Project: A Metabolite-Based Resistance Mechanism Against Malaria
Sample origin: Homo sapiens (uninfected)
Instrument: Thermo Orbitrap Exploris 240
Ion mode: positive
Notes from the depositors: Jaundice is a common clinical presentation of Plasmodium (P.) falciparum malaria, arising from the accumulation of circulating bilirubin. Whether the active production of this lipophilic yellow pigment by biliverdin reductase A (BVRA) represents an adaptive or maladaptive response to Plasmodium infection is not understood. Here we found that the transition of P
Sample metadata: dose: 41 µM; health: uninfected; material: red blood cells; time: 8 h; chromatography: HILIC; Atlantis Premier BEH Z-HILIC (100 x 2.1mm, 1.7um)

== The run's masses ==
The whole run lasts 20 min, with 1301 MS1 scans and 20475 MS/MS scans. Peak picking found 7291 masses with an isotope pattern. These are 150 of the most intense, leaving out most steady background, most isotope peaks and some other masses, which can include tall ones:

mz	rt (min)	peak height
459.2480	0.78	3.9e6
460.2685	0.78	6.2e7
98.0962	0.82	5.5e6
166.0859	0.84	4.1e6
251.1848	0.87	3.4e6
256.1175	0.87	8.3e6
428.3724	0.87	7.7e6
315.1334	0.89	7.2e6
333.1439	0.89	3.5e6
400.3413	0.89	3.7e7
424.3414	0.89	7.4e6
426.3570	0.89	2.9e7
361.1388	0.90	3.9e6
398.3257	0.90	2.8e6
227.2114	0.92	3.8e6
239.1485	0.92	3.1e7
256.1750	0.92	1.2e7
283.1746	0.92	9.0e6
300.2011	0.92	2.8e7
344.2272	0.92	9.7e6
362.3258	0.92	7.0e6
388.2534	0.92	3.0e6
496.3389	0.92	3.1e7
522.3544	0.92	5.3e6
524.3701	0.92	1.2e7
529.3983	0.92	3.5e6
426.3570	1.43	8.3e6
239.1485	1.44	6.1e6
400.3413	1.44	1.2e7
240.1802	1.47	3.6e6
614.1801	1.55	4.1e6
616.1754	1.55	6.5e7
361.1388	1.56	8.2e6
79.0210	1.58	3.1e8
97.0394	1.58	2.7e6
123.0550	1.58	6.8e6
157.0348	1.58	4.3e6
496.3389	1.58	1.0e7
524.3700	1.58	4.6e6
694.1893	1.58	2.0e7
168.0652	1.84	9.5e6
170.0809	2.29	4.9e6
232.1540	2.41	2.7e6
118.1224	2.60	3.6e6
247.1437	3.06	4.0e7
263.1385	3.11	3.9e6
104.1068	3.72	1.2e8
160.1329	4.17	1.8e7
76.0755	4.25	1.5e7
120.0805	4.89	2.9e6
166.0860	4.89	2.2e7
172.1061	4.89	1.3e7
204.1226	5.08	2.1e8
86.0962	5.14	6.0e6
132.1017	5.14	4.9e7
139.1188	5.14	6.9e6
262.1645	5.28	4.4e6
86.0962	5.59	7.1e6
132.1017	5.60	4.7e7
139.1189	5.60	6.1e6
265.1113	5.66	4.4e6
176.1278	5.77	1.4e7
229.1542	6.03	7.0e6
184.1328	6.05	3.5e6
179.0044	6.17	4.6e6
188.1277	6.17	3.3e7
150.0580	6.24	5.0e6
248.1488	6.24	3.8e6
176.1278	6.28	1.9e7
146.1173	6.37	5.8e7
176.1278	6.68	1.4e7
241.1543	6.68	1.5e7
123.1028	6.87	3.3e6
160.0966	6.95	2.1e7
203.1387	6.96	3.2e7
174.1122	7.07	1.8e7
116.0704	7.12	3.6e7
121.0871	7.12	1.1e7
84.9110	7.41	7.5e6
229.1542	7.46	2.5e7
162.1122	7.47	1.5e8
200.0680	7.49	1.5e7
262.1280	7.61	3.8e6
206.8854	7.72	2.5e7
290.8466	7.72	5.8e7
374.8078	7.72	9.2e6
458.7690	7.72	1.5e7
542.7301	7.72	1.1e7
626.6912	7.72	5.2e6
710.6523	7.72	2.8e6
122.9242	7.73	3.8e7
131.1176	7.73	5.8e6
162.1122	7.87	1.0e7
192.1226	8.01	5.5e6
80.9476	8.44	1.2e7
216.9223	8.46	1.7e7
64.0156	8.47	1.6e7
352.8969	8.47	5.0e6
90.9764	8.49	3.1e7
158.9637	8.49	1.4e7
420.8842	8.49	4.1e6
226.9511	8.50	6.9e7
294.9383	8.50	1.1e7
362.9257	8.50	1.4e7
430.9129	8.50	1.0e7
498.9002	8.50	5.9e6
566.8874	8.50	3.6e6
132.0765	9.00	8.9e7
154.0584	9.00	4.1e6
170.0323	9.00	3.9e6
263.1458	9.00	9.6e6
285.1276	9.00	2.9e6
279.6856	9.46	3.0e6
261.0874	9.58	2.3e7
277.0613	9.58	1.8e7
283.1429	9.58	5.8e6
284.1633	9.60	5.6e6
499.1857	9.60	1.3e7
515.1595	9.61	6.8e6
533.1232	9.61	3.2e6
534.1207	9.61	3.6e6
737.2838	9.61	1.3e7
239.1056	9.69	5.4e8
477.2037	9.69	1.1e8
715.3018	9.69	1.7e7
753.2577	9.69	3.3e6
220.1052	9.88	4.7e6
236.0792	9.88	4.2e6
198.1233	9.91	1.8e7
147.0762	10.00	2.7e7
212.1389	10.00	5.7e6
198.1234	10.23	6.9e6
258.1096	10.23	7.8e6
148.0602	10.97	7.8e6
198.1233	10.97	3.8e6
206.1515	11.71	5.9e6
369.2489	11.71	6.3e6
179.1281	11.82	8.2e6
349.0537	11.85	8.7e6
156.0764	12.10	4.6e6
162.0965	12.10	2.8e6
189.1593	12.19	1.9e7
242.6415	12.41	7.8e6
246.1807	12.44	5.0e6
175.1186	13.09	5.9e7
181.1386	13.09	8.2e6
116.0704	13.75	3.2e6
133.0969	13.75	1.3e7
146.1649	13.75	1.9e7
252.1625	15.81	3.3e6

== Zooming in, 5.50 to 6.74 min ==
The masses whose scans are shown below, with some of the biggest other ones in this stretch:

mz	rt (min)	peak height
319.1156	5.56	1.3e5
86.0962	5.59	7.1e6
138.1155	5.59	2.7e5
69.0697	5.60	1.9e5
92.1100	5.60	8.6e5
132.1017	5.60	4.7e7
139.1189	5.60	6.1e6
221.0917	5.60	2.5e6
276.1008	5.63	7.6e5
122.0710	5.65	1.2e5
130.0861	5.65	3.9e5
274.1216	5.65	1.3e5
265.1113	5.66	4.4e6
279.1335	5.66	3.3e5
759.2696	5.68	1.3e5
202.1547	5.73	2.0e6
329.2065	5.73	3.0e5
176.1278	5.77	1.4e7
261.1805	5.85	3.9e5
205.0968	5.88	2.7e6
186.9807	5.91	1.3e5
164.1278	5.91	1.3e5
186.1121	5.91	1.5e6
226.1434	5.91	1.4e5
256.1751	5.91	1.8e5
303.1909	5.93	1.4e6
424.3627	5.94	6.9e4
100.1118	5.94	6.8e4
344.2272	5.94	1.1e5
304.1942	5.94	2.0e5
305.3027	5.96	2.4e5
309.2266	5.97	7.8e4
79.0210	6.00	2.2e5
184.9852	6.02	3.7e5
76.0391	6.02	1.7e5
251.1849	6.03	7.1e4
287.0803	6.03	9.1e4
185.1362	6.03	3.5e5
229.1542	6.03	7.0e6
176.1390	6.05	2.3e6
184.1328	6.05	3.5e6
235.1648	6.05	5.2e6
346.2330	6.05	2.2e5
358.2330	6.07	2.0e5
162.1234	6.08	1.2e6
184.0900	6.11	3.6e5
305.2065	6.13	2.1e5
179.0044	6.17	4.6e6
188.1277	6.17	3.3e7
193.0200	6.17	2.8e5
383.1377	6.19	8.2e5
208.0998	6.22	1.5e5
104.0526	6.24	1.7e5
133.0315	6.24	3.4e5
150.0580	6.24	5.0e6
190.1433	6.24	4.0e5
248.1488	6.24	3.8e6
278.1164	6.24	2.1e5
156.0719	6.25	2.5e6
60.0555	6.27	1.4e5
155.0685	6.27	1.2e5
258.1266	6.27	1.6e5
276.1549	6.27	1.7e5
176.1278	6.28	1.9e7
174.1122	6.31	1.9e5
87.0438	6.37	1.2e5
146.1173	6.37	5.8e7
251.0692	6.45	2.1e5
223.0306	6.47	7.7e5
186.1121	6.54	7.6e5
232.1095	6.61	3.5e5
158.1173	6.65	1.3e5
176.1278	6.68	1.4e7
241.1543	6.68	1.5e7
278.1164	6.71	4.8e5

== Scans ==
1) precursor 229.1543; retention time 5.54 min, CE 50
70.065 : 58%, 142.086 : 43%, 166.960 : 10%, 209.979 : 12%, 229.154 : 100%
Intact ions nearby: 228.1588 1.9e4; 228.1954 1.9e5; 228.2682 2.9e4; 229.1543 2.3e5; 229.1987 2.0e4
C11H21N2O3+; most likely C11H20N2O3 as [M+H]+. No structure assigned. Likely class: Carboxylic acids and derivatives.
Assigned peaks:
  70.065 C4H8N+
  142.086 C7H12NO2+ (loss of C4H9NO)
  229.154 C11H21N2O3+ (precursor)

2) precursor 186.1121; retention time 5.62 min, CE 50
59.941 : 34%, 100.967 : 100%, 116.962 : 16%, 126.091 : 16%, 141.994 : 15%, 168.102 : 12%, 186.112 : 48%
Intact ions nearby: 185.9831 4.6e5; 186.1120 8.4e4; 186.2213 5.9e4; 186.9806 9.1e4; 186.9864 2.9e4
The ion is C9H16NO3+. This scan alone may not settle the call. Much of the strong signal is not assigned to this ion. The spectrum may be mixed.

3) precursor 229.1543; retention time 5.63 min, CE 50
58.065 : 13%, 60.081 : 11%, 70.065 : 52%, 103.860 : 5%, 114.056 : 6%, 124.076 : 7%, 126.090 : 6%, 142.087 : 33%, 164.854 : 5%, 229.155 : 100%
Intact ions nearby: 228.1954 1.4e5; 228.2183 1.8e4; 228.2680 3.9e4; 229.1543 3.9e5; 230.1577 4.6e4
Tentatively Tmap, CC(C(=O)N1CCCC1C(=O)[O-])[N+](C)(C)C (C11H21N2O3, [M]+). Likely class: Carboxylic acids and derivatives.
Assigned peaks:
  58.065 C3H8N+
  60.081 C3H10N+
  70.065 C4H8N+
  114.056 C5H8NO2+
  124.076 C7H10NO+
  126.090 C7H12NO+
  142.087 C7H12NO2+ (loss of C4H9NO)
  229.155 C11H21N2O3+ (precursor)
Ranked candidates for C11H20N2O3 [M]+:
  Tmap, CC(C(=O)N1CCCC1C(=O)[O-])[N+](C)(C)C (0.69)
  something else (0.31)

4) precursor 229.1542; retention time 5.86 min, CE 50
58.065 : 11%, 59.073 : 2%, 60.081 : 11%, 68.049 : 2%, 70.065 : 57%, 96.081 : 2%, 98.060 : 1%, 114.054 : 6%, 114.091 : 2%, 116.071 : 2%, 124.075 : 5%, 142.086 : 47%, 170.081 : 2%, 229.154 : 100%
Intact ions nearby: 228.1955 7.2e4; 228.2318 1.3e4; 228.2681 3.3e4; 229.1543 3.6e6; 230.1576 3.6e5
Likely Tmap, CC(C(=O)N1CCCC1C(=O)[O-])[N+](C)(C)C (C11H21N2O3, [M]+). Likely class: Carboxylic acids and derivatives.
Assigned peaks:
  58.065 C3H8N+
  60.081 C3H10N+ protonated trimethylamine
  70.065 C4H8N+ pyrrolinium (proline/pyrrolidine immonium)
  114.054 C5H8NO2+
  124.075 C7H10NO+
  142.086 C7H12NO2+ (loss of C4H9NO)
  229.154 C11H21N2O3+ (precursor)
Ranked candidates for C11H20N2O3 [M]+:
  Tmap, CC(C(=O)N1CCCC1C(=O)[O-])[N+](C)(C)C (0.70)
  something else (0.30)

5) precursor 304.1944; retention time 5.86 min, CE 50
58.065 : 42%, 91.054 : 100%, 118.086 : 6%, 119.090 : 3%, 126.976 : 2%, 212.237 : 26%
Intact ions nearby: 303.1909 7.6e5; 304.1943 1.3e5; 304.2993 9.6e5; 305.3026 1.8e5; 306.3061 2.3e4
The ion is C14H27N2O5+. The selected precursor is its M+1 isotope peak. The spectrum may be mixed.

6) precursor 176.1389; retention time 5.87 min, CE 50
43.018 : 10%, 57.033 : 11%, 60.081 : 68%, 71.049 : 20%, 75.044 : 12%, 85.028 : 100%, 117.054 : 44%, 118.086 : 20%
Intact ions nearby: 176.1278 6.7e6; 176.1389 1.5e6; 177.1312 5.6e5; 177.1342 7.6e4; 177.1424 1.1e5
Tentative composition C7H18N3O2+. The spectrum may be mixed.
Assigned peaks:
  43.018 C2H3O+
  57.033 C3H5O+
  60.081 C3H10N+
  71.049 C4H7O+
  75.044 C3H7O2+
  85.028 C4H5O2+
  118.086 C5H12NO2+ (loss of C2H6N2)
Ranked candidates for C7H18N3O2 [M]+:
  C[N+](C)(C)CC(O)CC(=O)NN (in silico) (0.14)
  something else (0.86)

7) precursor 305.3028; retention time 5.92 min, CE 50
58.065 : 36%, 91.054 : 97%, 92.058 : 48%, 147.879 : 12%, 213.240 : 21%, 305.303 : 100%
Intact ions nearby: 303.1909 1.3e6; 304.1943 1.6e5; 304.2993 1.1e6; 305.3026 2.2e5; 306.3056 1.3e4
Benzododecinium, CCCCCCCCCCCC[N+](C)(C)Cc1ccccc1 or a close isomer (C21H38N, [M]+). Likely class: Benzene and substituted derivatives. The selected precursor is its M+1 isotope peak.

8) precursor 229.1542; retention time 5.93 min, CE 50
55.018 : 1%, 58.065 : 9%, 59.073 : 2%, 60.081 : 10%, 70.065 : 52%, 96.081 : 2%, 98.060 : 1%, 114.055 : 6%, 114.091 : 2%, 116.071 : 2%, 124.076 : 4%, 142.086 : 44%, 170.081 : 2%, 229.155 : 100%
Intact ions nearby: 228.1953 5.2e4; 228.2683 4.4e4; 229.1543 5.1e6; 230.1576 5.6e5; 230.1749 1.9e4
Tentatively Tmap, CC(C(=O)N1CCCC1C(=O)[O-])[N+](C)(C)C (C11H21N2O3, [M]+). Likely class: Carboxylic acids and derivatives.
Assigned peaks:
  58.065 C3H8N+
  60.081 C3H10N+
  70.065 C4H8N+
  114.055 C5H8NO2+
  124.076 C7H10NO+
  142.086 C7H12NO2+ (loss of C4H9NO)
  229.155 C11H21N2O3+ (precursor)
Ranked candidates for C11H20N2O3 [M]+:
  Tmap, CC(C(=O)N1CCCC1C(=O)[O-])[N+](C)(C)C (0.70)
  something else (0.30)

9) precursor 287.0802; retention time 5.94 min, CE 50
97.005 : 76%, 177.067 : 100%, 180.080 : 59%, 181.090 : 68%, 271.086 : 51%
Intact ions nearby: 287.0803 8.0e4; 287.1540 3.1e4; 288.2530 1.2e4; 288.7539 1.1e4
Tentatively CCC1(COP(C)(=O)OC)COP(C)(=O)OC1 (C9H20O6P2, [M+H]+). This scan alone may not settle the call.
Assigned peaks:
  97.005 CH6O3P+
  177.067 C7H14O3P+
Ranked candidates for C9H20O6P2 [M+H]+:
  CCC1(COP(C)(=O)OC)COP(C)(=O)OC1 (0.66)
  something else (0.34)

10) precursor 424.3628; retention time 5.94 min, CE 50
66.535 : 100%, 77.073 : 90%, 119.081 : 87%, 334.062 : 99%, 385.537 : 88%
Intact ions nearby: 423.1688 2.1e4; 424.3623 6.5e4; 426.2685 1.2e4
Tentative composition C22H50NO6+. This scan alone may not settle the call. Much of the strong signal is not assigned to this ion.

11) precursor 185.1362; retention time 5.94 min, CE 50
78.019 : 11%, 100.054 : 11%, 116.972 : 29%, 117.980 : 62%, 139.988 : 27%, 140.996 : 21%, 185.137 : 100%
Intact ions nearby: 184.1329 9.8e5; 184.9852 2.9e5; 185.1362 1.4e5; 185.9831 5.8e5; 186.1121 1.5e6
Tentative composition C10H18NO2+. The selected precursor is its M+1 isotope peak. The spectrum may be mixed.

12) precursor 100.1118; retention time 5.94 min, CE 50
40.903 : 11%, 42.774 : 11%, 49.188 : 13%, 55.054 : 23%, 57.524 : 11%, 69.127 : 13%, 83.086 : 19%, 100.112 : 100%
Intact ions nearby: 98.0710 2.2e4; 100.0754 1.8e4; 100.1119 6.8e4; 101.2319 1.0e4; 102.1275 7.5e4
The ion is C6H14N+.

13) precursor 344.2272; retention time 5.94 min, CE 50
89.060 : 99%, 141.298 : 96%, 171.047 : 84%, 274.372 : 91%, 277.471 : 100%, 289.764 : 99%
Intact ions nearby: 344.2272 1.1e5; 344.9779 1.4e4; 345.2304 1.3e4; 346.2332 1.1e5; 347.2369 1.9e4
Tentative composition C14H34NO8+. Much of the strong signal is not assigned to this ion.

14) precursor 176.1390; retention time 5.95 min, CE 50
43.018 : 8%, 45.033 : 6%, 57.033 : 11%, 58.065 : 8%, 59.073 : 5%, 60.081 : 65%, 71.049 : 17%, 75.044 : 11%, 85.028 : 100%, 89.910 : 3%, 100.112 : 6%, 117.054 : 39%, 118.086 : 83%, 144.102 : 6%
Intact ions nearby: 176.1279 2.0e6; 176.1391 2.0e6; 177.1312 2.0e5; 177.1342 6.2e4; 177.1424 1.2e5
Tentative composition C7H18N3O2+. The spectrum may be mixed.
Assigned peaks:
  43.018 C2H3O+
  45.033 C2H5O+
  57.033 C3H5O+
  58.065 C3H8N+
  60.081 C3H10N+
  71.049 C4H7O+
  75.044 C3H7O2+
  85.028 C4H5O2+
  100.112 C6H14N+ (loss of CH4N2O2)
  118.086 C5H12NO2+ (loss of C2H6N2)
Ranked candidates for C7H18N3O2 [M]+:
  C[N+](C)(C)CC(O)CC(=O)NN (in silico) (0.14)
  something else (0.86)

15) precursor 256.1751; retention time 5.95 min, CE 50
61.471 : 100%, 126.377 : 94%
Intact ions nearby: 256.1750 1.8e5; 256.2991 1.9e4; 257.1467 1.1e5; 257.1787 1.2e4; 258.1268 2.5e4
The ion is C10H26NO6+. Another ion of the same compound would help confirm this. Much of the strong signal is not assigned to this ion.

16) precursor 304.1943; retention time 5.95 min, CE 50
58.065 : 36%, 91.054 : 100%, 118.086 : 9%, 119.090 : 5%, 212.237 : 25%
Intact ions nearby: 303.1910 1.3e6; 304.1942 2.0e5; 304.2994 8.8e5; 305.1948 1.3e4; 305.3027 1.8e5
The ion is C14H27N2O5+. The selected precursor is its M+1 isotope peak. The spectrum may be mixed.

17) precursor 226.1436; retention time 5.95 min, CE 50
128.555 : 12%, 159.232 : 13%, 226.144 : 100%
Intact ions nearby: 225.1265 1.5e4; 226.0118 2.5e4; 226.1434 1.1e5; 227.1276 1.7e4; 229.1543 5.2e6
Tentative composition C12H20NO3+. This scan alone may not settle the call.

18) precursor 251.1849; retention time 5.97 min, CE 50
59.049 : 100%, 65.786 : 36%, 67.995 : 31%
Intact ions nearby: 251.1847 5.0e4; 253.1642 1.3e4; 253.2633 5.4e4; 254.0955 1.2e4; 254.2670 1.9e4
Tentative composition C12H27O5+. This scan alone may not settle the call.
Assigned peaks:
  59.049 C3H7O+
Ranked candidates for C12H26O5 [M+H]+:
  Tetrapropylene glycol, CC(O)COC(C)COC(C)COC(C)CO (0.24)
  something else (0.76)

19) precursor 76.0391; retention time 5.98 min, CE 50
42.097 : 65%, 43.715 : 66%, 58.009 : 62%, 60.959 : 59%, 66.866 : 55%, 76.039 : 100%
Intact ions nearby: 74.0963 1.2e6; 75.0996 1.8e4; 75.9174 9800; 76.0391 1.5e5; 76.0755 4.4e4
The ion is C2H6NO2+. This scan alone may not settle the call. Much of the strong signal is not assigned to this ion.

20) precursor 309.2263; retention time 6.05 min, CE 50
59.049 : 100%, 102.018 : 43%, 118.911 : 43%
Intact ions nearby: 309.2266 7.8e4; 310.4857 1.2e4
Tentative composition C15H33O6+.
Assigned peaks:
  59.049 C3H7O+
Ranked candidates for C15H32O6 [M+H]+:
  PPG (5), CC(O)COC(C)COC(C)COC(C)COC(C)CO (0.42)
  something else (0.58)

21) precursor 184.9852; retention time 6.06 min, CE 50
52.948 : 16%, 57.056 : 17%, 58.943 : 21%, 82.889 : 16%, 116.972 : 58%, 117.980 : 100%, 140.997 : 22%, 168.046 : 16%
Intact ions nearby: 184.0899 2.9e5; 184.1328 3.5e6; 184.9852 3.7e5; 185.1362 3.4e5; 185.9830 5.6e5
Reads as inorganic or metal-containing ion.

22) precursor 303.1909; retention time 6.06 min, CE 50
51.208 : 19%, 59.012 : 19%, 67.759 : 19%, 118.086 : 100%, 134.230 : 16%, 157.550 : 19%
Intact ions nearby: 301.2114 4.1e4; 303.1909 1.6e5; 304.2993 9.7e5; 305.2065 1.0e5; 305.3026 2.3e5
The ion is C14H27N2O5+. This scan alone may not settle the call.
Assigned peaks:
  59.012 C2H3O2+
  118.086 C5H12NO2+

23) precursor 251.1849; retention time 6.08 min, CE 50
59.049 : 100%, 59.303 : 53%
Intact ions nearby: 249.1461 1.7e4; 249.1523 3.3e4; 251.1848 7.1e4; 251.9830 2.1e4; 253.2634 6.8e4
Tentative composition C12H27O5+. This scan alone may not settle the call.
Assigned peaks:
  59.049 C3H7O+
Ranked candidates for C12H26O5 [M+H]+:
  Tetrapropylene glycol, CC(O)COC(C)COC(C)COC(C)CO (0.27)
  something else (0.73)

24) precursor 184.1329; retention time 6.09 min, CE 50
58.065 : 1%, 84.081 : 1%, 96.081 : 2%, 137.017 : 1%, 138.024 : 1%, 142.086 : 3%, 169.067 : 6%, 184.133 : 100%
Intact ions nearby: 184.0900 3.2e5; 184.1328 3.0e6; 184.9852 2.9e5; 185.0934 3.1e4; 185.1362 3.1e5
Tentative composition C10H18NO2+.

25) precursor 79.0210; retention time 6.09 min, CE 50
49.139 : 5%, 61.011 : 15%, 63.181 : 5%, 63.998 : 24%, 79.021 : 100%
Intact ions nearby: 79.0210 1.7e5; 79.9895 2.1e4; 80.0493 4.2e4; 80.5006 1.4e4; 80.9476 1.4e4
Best structure, with high confidence: Dimethyl sulfoxide, C[S+](C)[O-] (C2H6OS, [M+H]+).
Assigned peaks:
  61.011 C2H5S+ (loss of H2O)
  79.021 C2H7OS+ (precursor)
Ranked candidates for C2H6OS [M+H]+:
  Dimethyl sulfoxide, C[S+](C)[O-] (0.90)
  something else (0.10)

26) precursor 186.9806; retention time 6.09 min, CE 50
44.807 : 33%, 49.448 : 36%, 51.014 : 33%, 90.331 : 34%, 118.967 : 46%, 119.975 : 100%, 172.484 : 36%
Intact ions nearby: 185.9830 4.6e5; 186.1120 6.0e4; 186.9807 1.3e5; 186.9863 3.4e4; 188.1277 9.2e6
Reads as inorganic or metal-containing ion. This scan alone may not settle the call.

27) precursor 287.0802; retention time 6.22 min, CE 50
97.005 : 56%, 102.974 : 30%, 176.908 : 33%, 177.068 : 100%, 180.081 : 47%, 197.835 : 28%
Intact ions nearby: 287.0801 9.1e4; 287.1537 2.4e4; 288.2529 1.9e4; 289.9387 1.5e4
C9H21O6P2+; most likely C9H20O6P2 as [M+H]+. No structure assigned. This scan alone may not settle the call.
Assigned peaks:
  97.005 CH6O3P+
  177.068 C7H14O3P+
Ranked candidates for C9H20O6P2 [M+H]+:
  CCC1(COP(C)(=O)OC)COP(C)(=O)OC1 (0.38)
  something else (0.62)

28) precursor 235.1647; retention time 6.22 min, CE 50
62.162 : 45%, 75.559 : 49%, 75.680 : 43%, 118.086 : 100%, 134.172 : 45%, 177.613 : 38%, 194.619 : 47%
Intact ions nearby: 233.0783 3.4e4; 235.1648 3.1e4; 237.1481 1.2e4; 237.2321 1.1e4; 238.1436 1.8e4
The ion is C10H23N2O4+. This scan alone may not settle the call. Much of the strong signal is not assigned to this ion.

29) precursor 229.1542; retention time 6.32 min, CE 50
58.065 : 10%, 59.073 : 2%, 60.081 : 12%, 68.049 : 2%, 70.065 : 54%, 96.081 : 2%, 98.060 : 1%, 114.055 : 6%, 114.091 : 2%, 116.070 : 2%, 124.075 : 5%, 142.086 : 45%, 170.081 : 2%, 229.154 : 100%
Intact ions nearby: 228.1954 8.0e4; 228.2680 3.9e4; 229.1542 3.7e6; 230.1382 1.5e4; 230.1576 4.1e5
Tentatively Tmap, CC(C(=O)N1CCCC1C(=O)[O-])[N+](C)(C)C (C11H21N2O3, [M]+). Likely class: Carboxylic acids and derivatives.
Assigned peaks:
  58.065 C3H8N+
  60.081 C3H10N+
  70.065 C4H8N+
  114.055 C5H8NO2+
  124.075 C7H10NO+
  142.086 C7H12NO2+ (loss of C4H9NO)
  229.154 C11H21N2O3+ (precursor)
Ranked candidates for C11H20N2O3 [M]+:
  Tmap, CC(C(=O)N1CCCC1C(=O)[O-])[N+](C)(C)C (0.70)
  something else (0.30)

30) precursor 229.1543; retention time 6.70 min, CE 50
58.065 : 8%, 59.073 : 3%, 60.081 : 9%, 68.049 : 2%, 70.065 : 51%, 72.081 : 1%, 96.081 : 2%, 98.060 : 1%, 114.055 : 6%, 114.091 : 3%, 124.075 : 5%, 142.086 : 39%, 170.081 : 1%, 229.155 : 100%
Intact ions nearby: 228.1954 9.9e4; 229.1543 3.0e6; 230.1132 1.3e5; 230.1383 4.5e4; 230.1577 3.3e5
Tentatively Tmap, CC(C(=O)N1CCCC1C(=O)[O-])[N+](C)(C)C (C11H21N2O3, [M]+). Likely class: Carboxylic acids and derivatives.
Assigned peaks:
  58.065 C3H8N+
  60.081 C3H10N+
  70.065 C4H8N+
  114.055 C5H8NO2+
  114.091 C6H12NO+
  124.075 C7H10NO+
  142.086 C7H12NO2+ (loss of C4H9NO)
  229.155 C11H21N2O3+ (precursor)
Ranked candidates for C11H20N2O3 [M]+:
  Tmap, CC(C(=O)N1CCCC1C(=O)[O-])[N+](C)(C)C (0.70)
  something else (0.30)

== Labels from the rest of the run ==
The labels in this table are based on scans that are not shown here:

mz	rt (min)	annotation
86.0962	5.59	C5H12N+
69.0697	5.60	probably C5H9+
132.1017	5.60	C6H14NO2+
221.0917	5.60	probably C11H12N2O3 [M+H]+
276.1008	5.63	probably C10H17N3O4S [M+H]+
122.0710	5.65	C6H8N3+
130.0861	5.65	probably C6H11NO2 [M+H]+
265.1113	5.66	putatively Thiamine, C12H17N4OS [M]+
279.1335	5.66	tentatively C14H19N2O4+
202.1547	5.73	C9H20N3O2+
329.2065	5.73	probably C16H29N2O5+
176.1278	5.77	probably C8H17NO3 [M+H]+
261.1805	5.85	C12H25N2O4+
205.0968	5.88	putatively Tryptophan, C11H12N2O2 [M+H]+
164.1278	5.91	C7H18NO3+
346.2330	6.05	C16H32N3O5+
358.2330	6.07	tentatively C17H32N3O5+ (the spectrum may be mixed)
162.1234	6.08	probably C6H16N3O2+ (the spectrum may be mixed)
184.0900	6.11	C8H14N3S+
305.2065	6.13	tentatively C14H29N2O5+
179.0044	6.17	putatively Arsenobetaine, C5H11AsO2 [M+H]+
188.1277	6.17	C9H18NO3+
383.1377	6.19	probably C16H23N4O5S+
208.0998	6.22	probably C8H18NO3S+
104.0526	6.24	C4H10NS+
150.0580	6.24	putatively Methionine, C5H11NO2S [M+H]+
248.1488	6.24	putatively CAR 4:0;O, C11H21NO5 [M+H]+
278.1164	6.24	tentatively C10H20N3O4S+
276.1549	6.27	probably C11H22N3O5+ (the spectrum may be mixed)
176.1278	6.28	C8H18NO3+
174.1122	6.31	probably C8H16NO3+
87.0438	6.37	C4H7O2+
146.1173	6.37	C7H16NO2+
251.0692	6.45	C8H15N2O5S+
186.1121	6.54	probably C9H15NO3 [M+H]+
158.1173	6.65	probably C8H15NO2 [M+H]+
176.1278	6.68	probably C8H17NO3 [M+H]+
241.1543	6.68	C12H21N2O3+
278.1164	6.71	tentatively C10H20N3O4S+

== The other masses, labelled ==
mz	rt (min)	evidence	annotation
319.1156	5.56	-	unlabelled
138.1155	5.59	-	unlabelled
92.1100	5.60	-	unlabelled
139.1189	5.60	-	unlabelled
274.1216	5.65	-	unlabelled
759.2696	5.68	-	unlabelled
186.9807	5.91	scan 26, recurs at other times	probably an inorganic or metal-containing ion (perhaps background, or a peak's tail)
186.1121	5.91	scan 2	probably C9H16NO3+ (the spectrum may be mixed)
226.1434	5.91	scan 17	tentatively C12H20NO3+
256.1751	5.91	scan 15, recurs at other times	probably C10H26NO6+ (the spectrum may be mixed) (perhaps background, or a peak's tail)
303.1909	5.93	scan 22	probably C14H27N2O5+
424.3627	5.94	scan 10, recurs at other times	tentatively C22H50NO6+ (the spectrum may be mixed) (perhaps background, or a peak's tail)
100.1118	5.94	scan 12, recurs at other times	probably C6H14N+ (perhaps background, or a peak's tail)
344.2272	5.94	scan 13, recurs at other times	tentatively C14H34NO8+ (the spectrum may be mixed) (perhaps background, or a peak's tail)
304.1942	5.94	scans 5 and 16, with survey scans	probably an isotope peak of 303.1909
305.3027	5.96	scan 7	perhaps an isotope peak of C21H38N+
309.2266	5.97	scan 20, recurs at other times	tentatively C15H33O6+ (perhaps background, or a peak's tail)
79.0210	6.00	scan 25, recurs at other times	Dimethyl sulfoxide, C2H6OS [M+H]+, usually a lab contaminant (perhaps background, or a peak's tail)
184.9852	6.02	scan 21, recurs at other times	probably an inorganic or metal-containing ion (perhaps background, or a peak's tail)
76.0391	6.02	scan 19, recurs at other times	probably C2H6NO2+ (the spectrum may be mixed) (perhaps background, or a peak's tail)
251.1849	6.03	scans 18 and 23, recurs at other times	tentatively C12H27O5+ (perhaps background, or a peak's tail)
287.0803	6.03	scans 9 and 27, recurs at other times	tentatively CCC1(COP(C)(=O)OC)COP(C)(=O)OC1, C9H20O6P2 [M+H]+, usually a lab contaminant (perhaps background, or a peak's tail)
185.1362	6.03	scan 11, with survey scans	probably an isotope peak of 184.1328
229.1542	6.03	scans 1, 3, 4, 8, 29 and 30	likely Tmap, C11H21N2O3 [M]+
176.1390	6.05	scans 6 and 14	tentatively C7H18N3O2+ (the spectrum may be mixed)
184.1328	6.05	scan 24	tentatively C10H18NO2+
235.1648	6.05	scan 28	probably C10H23N2O4+ (the spectrum may be mixed)
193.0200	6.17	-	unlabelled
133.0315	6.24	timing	probably [M+H-NH3]+ of the molecule that gives 150.0580 (putatively Methionine)
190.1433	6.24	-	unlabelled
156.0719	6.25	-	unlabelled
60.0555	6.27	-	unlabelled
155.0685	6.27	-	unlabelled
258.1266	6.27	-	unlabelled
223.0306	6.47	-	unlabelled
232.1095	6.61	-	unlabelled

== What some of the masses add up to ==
- At 6.24 min, 2 masses probably come from one molecule, putatively Methionine (C5H11NO2S): 150.0580 [M+H]+ and 133.0315 [M+H-NH3]+.